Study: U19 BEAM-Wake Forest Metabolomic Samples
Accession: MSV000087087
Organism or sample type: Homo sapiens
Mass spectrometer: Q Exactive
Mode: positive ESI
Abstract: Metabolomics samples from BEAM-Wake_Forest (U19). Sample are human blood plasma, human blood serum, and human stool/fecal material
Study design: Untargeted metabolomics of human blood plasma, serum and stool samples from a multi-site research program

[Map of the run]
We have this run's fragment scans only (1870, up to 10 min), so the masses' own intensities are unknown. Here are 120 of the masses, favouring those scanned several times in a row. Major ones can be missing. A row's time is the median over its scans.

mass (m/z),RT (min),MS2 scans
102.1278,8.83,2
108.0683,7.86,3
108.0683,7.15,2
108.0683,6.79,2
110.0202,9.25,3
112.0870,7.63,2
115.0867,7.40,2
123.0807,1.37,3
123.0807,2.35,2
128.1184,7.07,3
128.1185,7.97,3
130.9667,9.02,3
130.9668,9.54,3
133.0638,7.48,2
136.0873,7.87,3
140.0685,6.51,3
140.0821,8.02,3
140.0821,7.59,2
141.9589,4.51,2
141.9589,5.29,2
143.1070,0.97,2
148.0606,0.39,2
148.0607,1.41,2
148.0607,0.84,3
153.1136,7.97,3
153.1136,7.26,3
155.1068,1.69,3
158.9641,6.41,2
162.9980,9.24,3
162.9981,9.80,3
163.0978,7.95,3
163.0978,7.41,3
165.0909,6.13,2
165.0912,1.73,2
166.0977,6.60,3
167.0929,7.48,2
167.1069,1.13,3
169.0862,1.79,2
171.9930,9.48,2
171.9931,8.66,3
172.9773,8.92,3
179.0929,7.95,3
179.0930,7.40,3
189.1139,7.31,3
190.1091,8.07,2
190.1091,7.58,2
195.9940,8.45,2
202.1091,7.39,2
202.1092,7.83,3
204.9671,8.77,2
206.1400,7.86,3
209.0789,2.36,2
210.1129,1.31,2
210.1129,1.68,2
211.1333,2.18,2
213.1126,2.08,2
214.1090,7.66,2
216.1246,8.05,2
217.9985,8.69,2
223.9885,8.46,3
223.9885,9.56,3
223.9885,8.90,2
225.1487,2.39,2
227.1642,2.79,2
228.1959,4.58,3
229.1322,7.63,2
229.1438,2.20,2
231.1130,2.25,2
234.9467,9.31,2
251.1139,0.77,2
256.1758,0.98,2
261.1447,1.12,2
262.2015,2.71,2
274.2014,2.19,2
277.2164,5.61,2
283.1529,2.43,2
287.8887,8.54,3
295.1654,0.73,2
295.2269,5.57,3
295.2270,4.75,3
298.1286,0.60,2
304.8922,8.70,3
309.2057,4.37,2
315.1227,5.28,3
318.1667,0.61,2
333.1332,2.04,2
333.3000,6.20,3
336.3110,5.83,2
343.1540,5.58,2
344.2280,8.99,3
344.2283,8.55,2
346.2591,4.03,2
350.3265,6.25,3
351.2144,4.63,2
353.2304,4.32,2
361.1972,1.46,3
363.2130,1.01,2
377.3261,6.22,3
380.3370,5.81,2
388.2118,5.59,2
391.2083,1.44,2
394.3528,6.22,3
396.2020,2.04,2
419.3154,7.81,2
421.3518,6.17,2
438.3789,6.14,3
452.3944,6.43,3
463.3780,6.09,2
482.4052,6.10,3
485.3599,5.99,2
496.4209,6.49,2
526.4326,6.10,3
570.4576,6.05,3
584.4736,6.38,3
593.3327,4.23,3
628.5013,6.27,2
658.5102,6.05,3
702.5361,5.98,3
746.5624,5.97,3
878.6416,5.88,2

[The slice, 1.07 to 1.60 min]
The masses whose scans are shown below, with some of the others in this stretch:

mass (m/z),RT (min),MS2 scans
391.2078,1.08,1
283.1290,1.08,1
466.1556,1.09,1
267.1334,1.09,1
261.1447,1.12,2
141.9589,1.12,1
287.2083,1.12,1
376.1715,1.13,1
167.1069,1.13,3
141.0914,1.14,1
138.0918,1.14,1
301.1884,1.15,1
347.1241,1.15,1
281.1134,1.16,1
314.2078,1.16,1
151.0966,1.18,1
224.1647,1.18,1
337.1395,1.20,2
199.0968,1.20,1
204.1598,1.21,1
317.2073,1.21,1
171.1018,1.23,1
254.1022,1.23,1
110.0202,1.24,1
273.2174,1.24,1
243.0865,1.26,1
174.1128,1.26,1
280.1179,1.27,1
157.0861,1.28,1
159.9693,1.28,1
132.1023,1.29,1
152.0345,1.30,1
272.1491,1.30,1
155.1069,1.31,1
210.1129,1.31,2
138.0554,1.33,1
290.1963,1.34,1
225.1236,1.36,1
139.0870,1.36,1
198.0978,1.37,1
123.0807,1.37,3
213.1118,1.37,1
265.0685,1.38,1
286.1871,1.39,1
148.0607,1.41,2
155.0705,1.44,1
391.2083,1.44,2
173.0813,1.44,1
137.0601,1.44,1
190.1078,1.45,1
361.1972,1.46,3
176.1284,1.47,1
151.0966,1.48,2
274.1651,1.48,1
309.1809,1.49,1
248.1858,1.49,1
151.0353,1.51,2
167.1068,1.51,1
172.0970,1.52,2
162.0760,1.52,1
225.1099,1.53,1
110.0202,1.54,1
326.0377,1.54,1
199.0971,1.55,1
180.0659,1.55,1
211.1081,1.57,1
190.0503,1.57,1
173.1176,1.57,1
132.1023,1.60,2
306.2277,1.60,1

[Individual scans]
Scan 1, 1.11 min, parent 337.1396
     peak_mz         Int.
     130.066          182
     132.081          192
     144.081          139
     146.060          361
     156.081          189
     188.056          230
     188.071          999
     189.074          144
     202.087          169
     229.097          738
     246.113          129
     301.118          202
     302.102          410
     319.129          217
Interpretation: C16H21N2O6+; most likely C16H20N2O6 as [M+H]+. No structure assigned. Confidence 0.98.
Assigned peaks: 130.066 = C9H8N+; 132.081 = C9H10N+; 144.081 = C10H10N+; 146.060 = C9H8NO+; 156.081 = C11H10N+; 188.056 = C7H10NO5+; 188.071 = C11H10NO2+; 202.087 = C12H12NO2+; 229.097 = C13H13N2O2+; 246.113 = C14H16NO3+; 301.118 = C16H17N2O4+; 302.102 = C16H16NO5+; 319.129 = C16H19N2O5+
Possible structures for C16H20N2O6 [M+H]+ (probability): 0.08 NC(Cc1cn(C2OCC(O)C(O)C2O)c2ccccc12)C(=O)O; 0.08 NC(Cc1c(C2OCC(O)C(O)C2O)[nH]c2ccccc12)C(=O)O; 0.05 NC(Cc1cn(C2OC(CO)C(O)C2O)c2ccccc12)C(=O)O (in silico); 0.05 O=C(O)C1Cc2c([nH]c3ccccc23)C(C(O)C(O)C(O)CO)N1; 0.74 something else

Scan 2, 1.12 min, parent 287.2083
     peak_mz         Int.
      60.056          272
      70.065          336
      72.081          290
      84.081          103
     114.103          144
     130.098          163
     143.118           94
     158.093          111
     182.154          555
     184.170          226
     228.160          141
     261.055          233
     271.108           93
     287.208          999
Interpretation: Ion formula probably C13H27N4O3+. Confidence 0.65.
Assigned peaks: 70.065 = C4H8N+; 72.081 = C4H10N+; 84.081 = C5H10N+; 114.103 = C5H12N3+; 130.098 = C5H12N3O+; 143.118 = C7H15N2O+; 158.093 = C6H12N3O2+; 182.154 = C11H20NO+; 184.170 = C11H22NO+; 228.160 = C12H22NO3+; 287.208 = C13H27N4O3+ (precursor)

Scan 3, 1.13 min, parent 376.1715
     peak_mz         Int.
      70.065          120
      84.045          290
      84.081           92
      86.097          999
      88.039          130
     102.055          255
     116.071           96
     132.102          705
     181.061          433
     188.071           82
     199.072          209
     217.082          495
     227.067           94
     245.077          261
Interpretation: C15H26N3O8+; most likely C15H25N3O8 as [M+H]+. No structure assigned. Confidence 0.97. Likely class: Polypeptides.
Assigned peaks: 70.065 = C4H8N+; 84.045 = C4H6NO+; 84.081 = C5H10N+; 86.097 = C5H12N+; 88.039 = C3H6NO2+; 102.055 = C4H8NO2+; 116.071 = C5H10NO2+; 132.102 = C6H14NO2+; 181.061 = C8H9N2O3+; 188.071 = C11H10NO2+; 199.072 = C8H11N2O4+; 217.082 = C8H13N2O5+; 227.067 = C9H11N2O5+; 245.077 = C9H13N2O6+
Possible structures for C15H25N3O8 [M+H]+ (probability): 0.10 Asp-Glu-Leu, CC(C)CC(NC(=O)C(CCC(=O)O)NC(=O)C(N)CC(=O)O)C(=O)O; 0.07 Asp-Glu-Ile, CCC(C)C(NC(=O)C(CCC(=O)O)NC(=O)C(N)CC(=O)O)C(=O)O; 0.04 Glu-Asp-Ile, CCC(C)C(NC(=O)C(CC(=O)O)NC(=O)C(N)CCC(=O)O)C(=O)O; 0.79 something else

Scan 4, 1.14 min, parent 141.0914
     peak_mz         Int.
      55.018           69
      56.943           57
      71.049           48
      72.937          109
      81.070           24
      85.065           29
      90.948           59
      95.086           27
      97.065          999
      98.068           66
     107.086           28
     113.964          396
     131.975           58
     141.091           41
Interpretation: Ion formula C8H13O2+; adduct and structure open. Confidence 1.00.
Assigned peaks: 55.018 = C3H3O+; 71.049 = C4H7O+; 97.065 = C6H9O+; 141.091 = C8H13O2+ (precursor)
Possible structures for C8H12O2 [M+H]+ (probability): 0.23 ethenyl hex-2-enoate, C=COC(=O)C=CCCC; 0.07 6-ethenoxyhex-1-en-3-one, C=COCCCC(=O)C=C; 0.05 CCCC=CC(=O)CC=O (in silico); 0.04 5-oxooct-6-enal, CC=CC(=O)CCCC=O; 0.04 ethenyl 4-methylpent-2-enoate, C=COC(=O)C=CC(C)C; 0.57 something else

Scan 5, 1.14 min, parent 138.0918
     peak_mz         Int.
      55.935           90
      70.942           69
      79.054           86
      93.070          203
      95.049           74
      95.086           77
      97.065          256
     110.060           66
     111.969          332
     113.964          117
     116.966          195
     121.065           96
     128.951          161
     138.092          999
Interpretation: Ion formula probably C8H12NO+. Possibly formed in the source.

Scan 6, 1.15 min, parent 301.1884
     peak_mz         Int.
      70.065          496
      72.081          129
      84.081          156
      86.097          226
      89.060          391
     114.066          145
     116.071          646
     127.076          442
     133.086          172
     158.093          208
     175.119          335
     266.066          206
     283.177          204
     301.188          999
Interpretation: C13H25N4O4+; most likely C13H24N4O4 as [M+H]+. No structure assigned. This scan alone may not settle the call. Confidence 0.71.
Assigned peaks: 70.065 = C4H8N+; 72.081 = C4H10N+; 84.081 = C5H10N+; 86.097 = C5H12N+; 89.060 = C4H9O2+; 114.066 = C4H8N3O+; 116.071 = C5H10NO2+; 127.076 = C7H11O2+; 133.086 = C6H13O3+; 158.093 = C6H12N3O2+; 175.119 = C6H15N4O2+; 283.177 = C13H23N4O3+; 301.188 = C13H25N4O4+ (precursor)

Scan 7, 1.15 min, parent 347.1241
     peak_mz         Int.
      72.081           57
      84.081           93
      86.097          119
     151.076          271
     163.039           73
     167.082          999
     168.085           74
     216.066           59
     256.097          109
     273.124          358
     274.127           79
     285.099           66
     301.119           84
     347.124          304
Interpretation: C17H19N2O6+; most likely C17H18N2O6 as [M+H]+. No structure assigned. Confidence 0.92.
Assigned peaks: 72.081 = C4H10N+; 84.081 = C5H10N+; 86.097 = C5H12N+; 151.076 = C9H11O2+; 163.039 = C9H7O3+; 167.082 = C8H11N2O2+; 216.066 = C12H10NO3+; 256.097 = C15H14NO3+; 273.124 = C15H17N2O3+; 301.119 = C16H17N2O4+; 347.124 = C17H19N2O6+ (precursor)

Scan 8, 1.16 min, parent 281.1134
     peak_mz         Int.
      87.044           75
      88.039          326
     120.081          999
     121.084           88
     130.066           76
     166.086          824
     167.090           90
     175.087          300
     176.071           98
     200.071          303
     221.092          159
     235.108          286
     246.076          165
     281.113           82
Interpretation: Asp-Phe, C13H16N2O5, [M+H]+, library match (level 2). SMILES NC(CC(=O)O)C(=O)NC(Cc1ccccc1)C(=O)O A positional isomer or stereoisomer could give the same spectrum. (Carboxylic acids and derivatives).
Assigned peaks: 88.039 = C3H6NO2+; 120.081 = C8H10N+ phenylalanine immonium; 130.066 = C9H8N+; 166.086 = C9H12NO2+; 175.087 = C10H11N2O+; 176.071 = C10H10NO2+; 200.071 = C12H10NO2+; 221.092 = C11H13N2O3+; 235.108 = C12H15N2O3+; 246.076 = C13H12NO4+; 281.113 = C13H17N2O5+ (precursor)

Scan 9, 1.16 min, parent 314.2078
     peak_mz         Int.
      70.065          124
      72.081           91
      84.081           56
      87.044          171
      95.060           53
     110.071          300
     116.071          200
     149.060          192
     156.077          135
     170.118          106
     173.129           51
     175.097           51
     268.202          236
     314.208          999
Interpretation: C15H28N3O4+; most likely C15H27N3O4 as [M+H]+. No structure assigned. Confidence 0.86.
Assigned peaks: 70.065 = C4H8N+; 72.081 = C4H10N+; 84.081 = C5H10N+; 87.044 = C4H7O2+; 95.060 = C5H7N2+; 110.071 = C5H8N3+; 116.071 = C5H10NO2+; 149.060 = C9H9O2+; 156.077 = C6H10N3O2+; 170.118 = C9H16NO2+; 173.129 = C8H17N2O2+; 175.097 = C8H15O4+; 268.202 = C14H26N3O2+; 314.208 = C15H28N3O4+ (precursor)

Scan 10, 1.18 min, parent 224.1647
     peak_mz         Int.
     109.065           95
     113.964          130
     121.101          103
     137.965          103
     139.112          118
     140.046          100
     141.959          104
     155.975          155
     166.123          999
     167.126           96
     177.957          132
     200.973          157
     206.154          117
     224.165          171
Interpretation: C13H22NO2+; most likely C13H21NO2 as [M+H]+. No structure assigned. Confidence 0.83.
Assigned peaks: 109.065 = C7H9O+; 121.101 = C9H13+; 139.112 = C9H15O+; 166.123 = C10H16NO+; 206.154 = C13H20NO+; 224.165 = C13H22NO2+ (precursor)

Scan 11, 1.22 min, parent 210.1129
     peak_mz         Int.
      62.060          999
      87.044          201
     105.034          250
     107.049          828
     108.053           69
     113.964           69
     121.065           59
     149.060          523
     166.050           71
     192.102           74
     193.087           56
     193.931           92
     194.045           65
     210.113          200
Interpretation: Ion formula C11H16NO3+; adduct and structure open. Confidence 0.99.
Assigned peaks: 62.060 = C2H8NO+; 87.044 = C4H7O2+; 105.034 = C7H5O+; 107.049 = C7H7O+; 121.065 = C8H9O+; 149.060 = C9H9O2+; 166.050 = C8H8NO3+; 192.102 = C11H14NO2+; 193.087 = C11H13O3+; 210.113 = C11H16NO3+ (precursor)
Possible structures for C11H15NO3 [M+H]+ (probability): 0.06 NCCOC(=O)CCc1ccccc1O; 0.05 N-(2-hydroxyethyl)-3-(4-hydroxyphenyl)propanamide, O=C(CCc1ccc(O)cc1)NCCO; 0.04 N-(2-hydroxyethyl)-3-(2-hydroxyphenyl)propanamide, O=C(CCc1ccccc1O)NCCO; 0.85 something else

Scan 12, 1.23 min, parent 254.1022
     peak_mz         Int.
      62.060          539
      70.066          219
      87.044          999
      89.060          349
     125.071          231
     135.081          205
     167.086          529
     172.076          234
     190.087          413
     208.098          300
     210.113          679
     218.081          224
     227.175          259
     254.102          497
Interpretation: C12H16NO5+; most likely C12H15NO5 as [M+H]+. No structure assigned. Confidence 0.93.
Assigned peaks: 62.060 = C2H8NO+; 70.066 = C4H8N+; 87.044 = C4H7O2+; 89.060 = C4H9O2+; 135.081 = C9H11O+; 172.076 = C11H10NO+; 190.087 = C11H12NO2+; 208.098 = C11H14NO3+; 210.113 = C11H16NO3+; 218.081 = C12H12NO3+; 254.102 = C12H16NO5+ (precursor)

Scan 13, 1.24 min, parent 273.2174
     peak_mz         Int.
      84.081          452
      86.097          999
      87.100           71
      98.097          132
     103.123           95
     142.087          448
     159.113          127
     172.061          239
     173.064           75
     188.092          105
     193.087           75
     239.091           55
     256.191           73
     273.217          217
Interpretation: C14H29N2O3+; most likely C14H28N2O3 as [M+H]+. No structure assigned. Confidence 0.85.
Assigned peaks: 84.081 = C5H10N+; 86.097 = C5H12N+; 98.097 = C6H12N+; 103.123 = C5H15N2+; 142.087 = C7H12NO2+; 159.113 = C7H15N2O2+; 256.191 = C14H26NO3+; 273.217 = C14H29N2O3+ (precursor)

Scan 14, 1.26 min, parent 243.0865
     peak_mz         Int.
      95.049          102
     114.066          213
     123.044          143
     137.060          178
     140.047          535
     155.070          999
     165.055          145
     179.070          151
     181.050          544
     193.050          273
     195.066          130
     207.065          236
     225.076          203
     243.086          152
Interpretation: C11H15O6+; most likely C11H14O6 as [M+H]+. No structure assigned. Confidence 0.96. Likely class: Organooxygen compounds.
Assigned peaks: 95.049 = C6H7O+; 123.044 = C7H7O2+; 137.060 = C8H9O2+; 140.047 = C7H8O3+•; 155.070 = C8H11O3+; 165.055 = C9H9O3+; 179.070 = C10H11O3+; 181.050 = C9H9O4+; 193.050 = C10H9O4+; 195.066 = C10H11O4+; 207.065 = C11H11O4+; 225.076 = C11H13O5+; 243.086 = C11H15O6+ (precursor)
Possible structures for C11H14O6 [M+H]+ (probability): 0.48 2,3-dihydroxy-1-(4-hydroxy-3,5-dimethoxyphenyl)propan-1-one, COc1cc(C(=O)C(O)CO)cc(OC)c1O; 0.04 methyl 2-hydroxy-2-(4-hydroxy-3,5-dimethoxyphenyl)acetate, COC(=O)C(O)c1cc(OC)c(O)c(OC)c1; 0.48 something else

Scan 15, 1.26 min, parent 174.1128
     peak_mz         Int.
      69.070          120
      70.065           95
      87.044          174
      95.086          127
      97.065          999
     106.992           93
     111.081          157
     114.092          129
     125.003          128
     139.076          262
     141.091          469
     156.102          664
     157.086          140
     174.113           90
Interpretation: Ion formula C8H16NO3+; adduct and structure open. Confidence 1.00.
Assigned peaks: 69.070 = C5H9+; 87.044 = C4H7O2+; 95.086 = C7H11+; 97.065 = C6H9O+; 111.081 = C7H11O+; 139.076 = C8H11O2+; 156.102 = C8H14NO2+; 157.086 = C8H13O3+; 174.113 = C8H16NO3+ (precursor)

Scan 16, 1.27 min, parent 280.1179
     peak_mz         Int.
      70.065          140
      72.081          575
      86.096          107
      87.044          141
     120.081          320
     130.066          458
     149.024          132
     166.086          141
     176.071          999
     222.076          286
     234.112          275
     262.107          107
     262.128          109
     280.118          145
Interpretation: C14H18NO5+; most likely C14H17NO5 as [M+H]+. No structure assigned. Confidence 0.97. Likely class: Carboxylic acids and derivatives.
Assigned peaks: 70.065 = C4H8N+; 72.081 = C4H10N+; 86.096 = C5H12N+; 87.044 = C4H7O2+; 120.081 = C8H10N+; 130.066 = C9H8N+; 149.024 = C8H5O3+; 166.086 = C9H12NO2+; 176.071 = C10H10NO2+; 222.076 = C11H12NO4+; 234.112 = C13H16NO3+; 262.107 = C14H16NO4+; 280.118 = C14H18NO5+ (precursor)
Possible structures for C14H17NO5 [M+H]+ (probability): 0.19 CC(=O)CC(NC(Cc1ccccc1)C(=O)O)C(=O)O (in silico); 0.03 CC(=O)CC(O)C(=O)NC(Cc1ccccc1)C(=O)O (in silico); 0.78 something else

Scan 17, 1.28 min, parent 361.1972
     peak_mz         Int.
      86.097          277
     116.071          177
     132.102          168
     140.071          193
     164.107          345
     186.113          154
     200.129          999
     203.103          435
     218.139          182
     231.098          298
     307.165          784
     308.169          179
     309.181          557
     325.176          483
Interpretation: C16H29N2O7+; most likely C16H28N2O7 as [M+H]+. No structure assigned. Confidence 0.81.
Assigned peaks: 86.097 = C5H12N+; 116.071 = C5H10NO2+; 132.102 = C6H14NO2+; 140.071 = C7H10NO2+; 164.107 = C10H14NO+; 186.113 = C9H16NO3+; 200.129 = C10H18NO3+; 203.103 = C8H15N2O4+; 218.139 = C10H20NO4+; 231.098 = C9H15N2O5+; 307.165 = C16H23N2O4+; 325.176 = C16H25N2O5+

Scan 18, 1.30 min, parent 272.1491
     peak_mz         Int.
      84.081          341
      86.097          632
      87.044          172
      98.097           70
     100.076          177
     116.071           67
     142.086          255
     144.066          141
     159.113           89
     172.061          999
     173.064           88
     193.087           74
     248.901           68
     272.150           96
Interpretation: Ion formula C13H22NO5+; adduct and structure open. Confidence 0.96. Likely class: Carboxylic acids and derivatives.
Assigned peaks: 84.081 = C5H10N+; 86.097 = C5H12N+; 87.044 = C4H7O2+; 98.097 = C6H12N+; 100.076 = C5H10NO+; 116.071 = C5H10NO2+; 142.086 = C7H12NO2+; 144.066 = C6H10NO3+; 172.061 = C7H10NO4+; 193.087 = C11H13O3+; 272.150 = C13H22NO5+ (precursor)

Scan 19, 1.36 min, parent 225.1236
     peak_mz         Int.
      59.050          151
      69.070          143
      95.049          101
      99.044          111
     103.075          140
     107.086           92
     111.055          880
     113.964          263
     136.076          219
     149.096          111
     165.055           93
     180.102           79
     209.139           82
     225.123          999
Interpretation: C11H17N2O3+; most likely C11H16N2O3 as [M+H]+. No structure assigned. Confidence 0.84.
Assigned peaks: 59.050 = C3H7O+; 69.070 = C5H9+; 95.049 = C6H7O+; 99.044 = C5H7O2+; 103.075 = C5H11O2+; 107.086 = C8H11+; 111.055 = C5H7N2O+; 136.076 = C8H10NO+; 149.096 = C10H13O+; 165.055 = C9H9O3+; 180.102 = C10H14NO2+; 225.123 = C11H17N2O3+ (precursor)
Possible structures for C11H16N2O3 [M+H]+ (probability): 0.35 Butalbital, C=CCC1(CC(C)C)C(=O)NC(=O)NC1=O; 0.10 Talbutal, C=CCC1(C(C)CC)C(=O)NC(=O)NC1=O; 0.03 Vinbarbital, CCC=C(C)C1(CC)C(=O)NC(=O)NC1=O; 0.52 something else

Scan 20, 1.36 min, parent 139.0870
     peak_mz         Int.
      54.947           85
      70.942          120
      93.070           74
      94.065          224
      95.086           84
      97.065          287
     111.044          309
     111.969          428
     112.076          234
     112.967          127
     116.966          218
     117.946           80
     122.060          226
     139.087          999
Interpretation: Ion formula probably C7H11N2O+.

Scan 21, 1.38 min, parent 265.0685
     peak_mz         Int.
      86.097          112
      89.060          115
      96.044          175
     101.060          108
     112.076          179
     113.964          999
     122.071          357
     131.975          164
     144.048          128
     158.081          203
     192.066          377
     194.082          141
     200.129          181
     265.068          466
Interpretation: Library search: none. No confident formula. Small ions: 158.081 C7H12NO3+, 122.071 C6H8N3+, 112.076 C6H10NO+, 101.060 C5H9O2+, 96.044 C5H6NO+, 89.060 C4H9O2+, 86.097 C5H12N+.

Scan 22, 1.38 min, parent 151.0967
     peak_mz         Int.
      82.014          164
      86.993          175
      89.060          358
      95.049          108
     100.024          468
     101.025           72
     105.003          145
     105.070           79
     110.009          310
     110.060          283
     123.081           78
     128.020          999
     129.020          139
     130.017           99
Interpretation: C6H15O4+; most likely C6H14O4 as [M+H]+. No structure assigned. Much of the strong signal is not assigned to this ion.

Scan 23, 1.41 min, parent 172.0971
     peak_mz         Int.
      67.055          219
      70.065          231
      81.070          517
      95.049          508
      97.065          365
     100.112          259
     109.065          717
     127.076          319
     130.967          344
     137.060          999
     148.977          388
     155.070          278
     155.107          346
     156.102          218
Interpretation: Ion formula C8H14NO3+; adduct and structure open. Confidence 1.00.
Assigned peaks: 67.055 = C5H7+; 81.070 = C6H9+; 95.049 = C6H7O+; 97.065 = C6H9O+; 109.065 = C7H9O+; 127.076 = C7H11O2+; 137.060 = C8H9O2+; 155.070 = C8H11O3+

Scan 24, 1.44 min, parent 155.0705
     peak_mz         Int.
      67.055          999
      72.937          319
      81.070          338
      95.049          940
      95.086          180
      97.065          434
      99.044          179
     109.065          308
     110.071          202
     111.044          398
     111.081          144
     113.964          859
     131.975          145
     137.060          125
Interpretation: Ion formula C8H11O3+; adduct and structure open. Confidence 1.00.
Assigned peaks: 67.055 = C5H7+; 81.070 = C6H9+; 95.049 = C6H7O+; 97.065 = C6H9O+; 99.044 = C5H7O2+; 109.065 = C7H9O+; 111.044 = C6H7O2+; 111.081 = C7H11O+; 137.060 = C8H9O2+

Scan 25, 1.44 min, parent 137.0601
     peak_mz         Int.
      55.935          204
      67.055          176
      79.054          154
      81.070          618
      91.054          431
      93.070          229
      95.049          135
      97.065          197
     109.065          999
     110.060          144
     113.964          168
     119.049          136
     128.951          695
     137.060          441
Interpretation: Ion formula C8H9O2+; adduct and structure open. Confidence 1.00.
Assigned peaks: 67.055 = C5H7+; 79.054 = C6H7+; 81.070 = C6H9+; 91.054 = C7H7+; 93.070 = C7H9+; 95.049 = C6H7O+; 109.065 = C7H9O+; 119.049 = C8H7O+; 137.060 = C8H9O2+ (precursor)

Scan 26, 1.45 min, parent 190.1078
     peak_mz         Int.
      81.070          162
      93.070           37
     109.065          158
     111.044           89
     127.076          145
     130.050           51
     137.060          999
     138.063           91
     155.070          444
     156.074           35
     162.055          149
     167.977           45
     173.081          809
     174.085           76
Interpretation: Ion formula C8H16NO4+; adduct and structure open. Confidence 1.00.
Assigned peaks: 81.070 = C6H9+; 109.065 = C7H9O+; 111.044 = C6H7O2+; 127.076 = C7H11O2+; 137.060 = C8H9O2+; 155.070 = C8H11O3+; 173.081 = C8H13O4+

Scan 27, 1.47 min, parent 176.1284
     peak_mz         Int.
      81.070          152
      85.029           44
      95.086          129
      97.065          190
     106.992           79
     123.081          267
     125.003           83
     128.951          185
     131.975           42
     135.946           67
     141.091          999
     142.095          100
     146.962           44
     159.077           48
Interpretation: C8H18NO3+; most likely C8H14O3 as [M+NH4]+. No structure assigned. Confidence 0.94.
Assigned peaks: 81.070 = C6H9+; 85.029 = C4H5O2+; 95.086 = C7H11+; 97.065 = C6H9O+; 123.081 = C8H11O+; 141.091 = C8H13O2+
Possible structures for C8H14O3 [M+NH4]+ (probability): 0.05 5-ethyl-5-[(1R)-1-hydroxyethyl]oxolan-2-one, CCC1(C(C)O)CCC(=O)O1; 0.05 4-ethyl-5-oxohexanoic acid, CCC(CCC(=O)O)C(C)=O; 0.04 6-(1-hydroxyethyl)-5-methyloxan-2-one, CC(O)C1OC(=O)CCC1C; 0.86 something else

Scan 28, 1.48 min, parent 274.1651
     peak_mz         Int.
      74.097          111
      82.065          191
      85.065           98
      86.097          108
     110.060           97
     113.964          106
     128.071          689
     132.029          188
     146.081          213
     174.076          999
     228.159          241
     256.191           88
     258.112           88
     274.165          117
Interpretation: Ion formula C13H24NO5+; adduct and structure open. Confidence 0.97. Likely class: Carboxylic acids and derivatives.
Assigned peaks: 74.097 = C4H12N+; 82.065 = C5H8N+; 85.065 = C5H9O+; 86.097 = C5H12N+; 110.060 = C6H8NO+; 128.071 = C6H10NO2+; 132.029 = C4H6NO4+; 146.081 = C6H12NO3+; 174.076 = C7H12NO4+; 228.159 = C12H22NO3+; 274.165 = C13H24NO5+ (precursor)

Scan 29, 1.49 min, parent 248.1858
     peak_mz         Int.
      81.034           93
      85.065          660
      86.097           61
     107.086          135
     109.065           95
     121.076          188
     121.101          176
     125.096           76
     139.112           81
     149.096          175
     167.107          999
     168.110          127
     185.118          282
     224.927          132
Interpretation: Ion formula C12H26NO4+; adduct and structure open. Confidence 0.99.
Assigned peaks: 81.034 = C5H5O+; 85.065 = C5H9O+; 107.086 = C8H11+; 109.065 = C7H9O+; 121.101 = C9H13+; 125.096 = C8H13O+; 139.112 = C9H15O+; 149.096 = C10H13O+; 167.107 = C10H15O2+; 185.118 = C10H17O3+

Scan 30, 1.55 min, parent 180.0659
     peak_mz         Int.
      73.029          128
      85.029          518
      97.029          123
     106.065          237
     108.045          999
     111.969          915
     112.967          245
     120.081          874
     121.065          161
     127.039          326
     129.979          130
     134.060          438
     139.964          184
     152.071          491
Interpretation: Ion formula C9H10NO3+; adduct and structure open. Confidence 0.98.
Assigned peaks: 73.029 = C3H5O2+; 85.029 = C4H5O2+; 97.029 = C5H5O2+; 106.065 = C7H8N+; 108.045 = C6H6NO+; 121.065 = C8H9O+; 127.039 = C6H7O3+; 134.060 = C8H8NO+; 152.071 = C8H10NO2+
Possible structures (probability): 0.09 2-[2-formyl-5-(hydroxymethyl)pyrrol-1-yl]propanoic acid, CC(C(=O)O)n1c(C=O)ccc1CO as [M+H-H2O]+ (in silico); 0.08 CC1C(=O)OCc2ccc(C=O)n21 as [M+H]+; 0.83 something else

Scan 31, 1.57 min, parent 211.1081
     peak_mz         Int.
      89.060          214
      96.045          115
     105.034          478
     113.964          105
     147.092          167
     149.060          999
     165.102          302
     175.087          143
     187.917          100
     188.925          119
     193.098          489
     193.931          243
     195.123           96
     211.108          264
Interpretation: Ion formula C10H15N2O3+; adduct and structure open. Confidence 0.99.
Assigned peaks: 89.060 = C4H9O2+; 96.045 = C5H6NO+; 105.034 = C7H5O+; 147.092 = C9H11N2+; 149.060 = C9H9O2+; 165.102 = C9H13N2O+; 175.087 = C10H11N2O+; 193.098 = C10H13N2O2+; 211.108 = C10H15N2O3+ (precursor)

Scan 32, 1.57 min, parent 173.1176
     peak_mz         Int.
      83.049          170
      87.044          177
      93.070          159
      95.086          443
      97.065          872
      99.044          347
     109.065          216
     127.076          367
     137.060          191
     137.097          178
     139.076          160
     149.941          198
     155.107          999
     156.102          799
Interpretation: C9H17O3+; most likely C9H16O3 as [M+H]+. No structure assigned. Confidence 0.96.
Assigned peaks: 83.049 = C5H7O+; 87.044 = C4H7O2+; 93.070 = C7H9+; 95.086 = C7H11+; 97.065 = C6H9O+; 99.044 = C5H7O2+; 109.065 = C7H9O+; 127.076 = C7H11O2+; 137.097 = C9H13O+; 139.076 = C8H11O2+; 155.107 = C9H15O2+

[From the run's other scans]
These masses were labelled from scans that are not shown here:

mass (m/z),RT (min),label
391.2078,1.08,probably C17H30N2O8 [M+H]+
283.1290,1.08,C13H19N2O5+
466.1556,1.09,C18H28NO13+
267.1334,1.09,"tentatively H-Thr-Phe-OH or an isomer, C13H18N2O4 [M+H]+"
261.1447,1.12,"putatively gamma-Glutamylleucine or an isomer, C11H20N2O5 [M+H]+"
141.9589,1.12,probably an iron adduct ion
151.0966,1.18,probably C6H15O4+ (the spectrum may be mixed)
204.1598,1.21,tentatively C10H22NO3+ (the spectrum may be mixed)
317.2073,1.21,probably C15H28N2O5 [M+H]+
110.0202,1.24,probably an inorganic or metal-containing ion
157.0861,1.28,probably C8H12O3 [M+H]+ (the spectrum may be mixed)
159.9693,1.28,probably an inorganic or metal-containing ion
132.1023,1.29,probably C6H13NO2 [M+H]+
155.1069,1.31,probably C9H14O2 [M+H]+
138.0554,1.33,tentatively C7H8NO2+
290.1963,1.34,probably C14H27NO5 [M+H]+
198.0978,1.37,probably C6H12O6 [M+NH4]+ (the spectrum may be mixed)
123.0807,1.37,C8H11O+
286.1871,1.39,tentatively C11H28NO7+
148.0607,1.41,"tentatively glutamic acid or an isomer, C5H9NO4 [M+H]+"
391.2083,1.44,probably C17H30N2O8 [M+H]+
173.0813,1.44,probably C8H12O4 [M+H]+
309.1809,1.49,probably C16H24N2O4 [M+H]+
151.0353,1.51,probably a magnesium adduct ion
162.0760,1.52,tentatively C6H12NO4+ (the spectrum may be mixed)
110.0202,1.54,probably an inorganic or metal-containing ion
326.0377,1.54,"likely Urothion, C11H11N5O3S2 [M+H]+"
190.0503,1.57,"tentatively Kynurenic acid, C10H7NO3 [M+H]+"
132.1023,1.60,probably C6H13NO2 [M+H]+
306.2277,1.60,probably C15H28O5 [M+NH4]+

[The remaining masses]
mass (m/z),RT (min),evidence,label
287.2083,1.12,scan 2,tentatively C13H27N4O3+
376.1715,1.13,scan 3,probably C15H25N3O8 [M+H]+
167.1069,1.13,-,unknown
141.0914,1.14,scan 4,C8H13O2+
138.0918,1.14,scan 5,tentatively C8H12NO+
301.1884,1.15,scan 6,probably C13H24N4O4 [M+H]+
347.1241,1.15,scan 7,probably C17H18N2O6 [M+H]+
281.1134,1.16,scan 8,"putatively Asp-Phe, C13H16N2O5 [M+H]+"
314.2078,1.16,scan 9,probably C15H27N3O4 [M+H]+
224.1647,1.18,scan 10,probably C13H21NO2 [M+H]+
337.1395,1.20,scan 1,probably C16H20N2O6 [M+H]+
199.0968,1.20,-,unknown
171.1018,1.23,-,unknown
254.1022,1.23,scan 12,probably C12H15NO5 [M+H]+
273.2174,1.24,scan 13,probably C14H28N2O3 [M+H]+
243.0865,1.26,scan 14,probably C11H14O6 [M+H]+
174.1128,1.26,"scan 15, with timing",probably [M+NH4]+ of the molecule that gives 157.0861 (C8H12O3)
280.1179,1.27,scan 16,probably C14H17NO5 [M+H]+
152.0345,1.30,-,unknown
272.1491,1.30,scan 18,C13H22NO5+
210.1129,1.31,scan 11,C11H16NO3+
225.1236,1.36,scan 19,probably C11H16N2O3 [M+H]+
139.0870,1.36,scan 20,tentatively C7H11N2O+
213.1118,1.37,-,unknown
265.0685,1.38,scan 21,unknown
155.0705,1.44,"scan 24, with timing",probably [M+H-H2O]+ of the molecule that gives 173.0813 (C8H12O4)
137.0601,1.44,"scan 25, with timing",probably [M+H-2H2O]+ of the molecule that gives 173.0813 (C8H12O4)
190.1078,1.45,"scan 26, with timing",probably [M+NH4]+ of the molecule that gives 173.0813 (C8H12O4)
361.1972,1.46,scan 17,probably C16H28N2O7 [M+H]+
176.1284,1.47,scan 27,probably C8H14O3 [M+NH4]+
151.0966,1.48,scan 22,probably C6H14O4 [M+H]+ (the spectrum may be mixed)
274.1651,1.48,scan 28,C13H24NO5+
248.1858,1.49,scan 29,C12H26NO4+
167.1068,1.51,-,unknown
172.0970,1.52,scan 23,C8H14NO3+
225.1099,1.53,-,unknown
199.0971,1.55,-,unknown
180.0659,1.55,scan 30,C9H10NO3+
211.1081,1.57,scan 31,C10H15N2O3+
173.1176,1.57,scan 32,probably C9H16O3 [M+H]+

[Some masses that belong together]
- At 1.28 min, 2 masses probably come from one molecule, C8H12O3: 157.0861 [M+H]+ and 174.1128 [M+NH4]+.
- At 1.44 min, 4 masses probably come from one molecule, C8H12O4: 173.0813 [M+H]+, 190.1078 [M+NH4]+, 155.0705 [M+H-H2O]+ and 137.0601 [M+H-2H2O]+.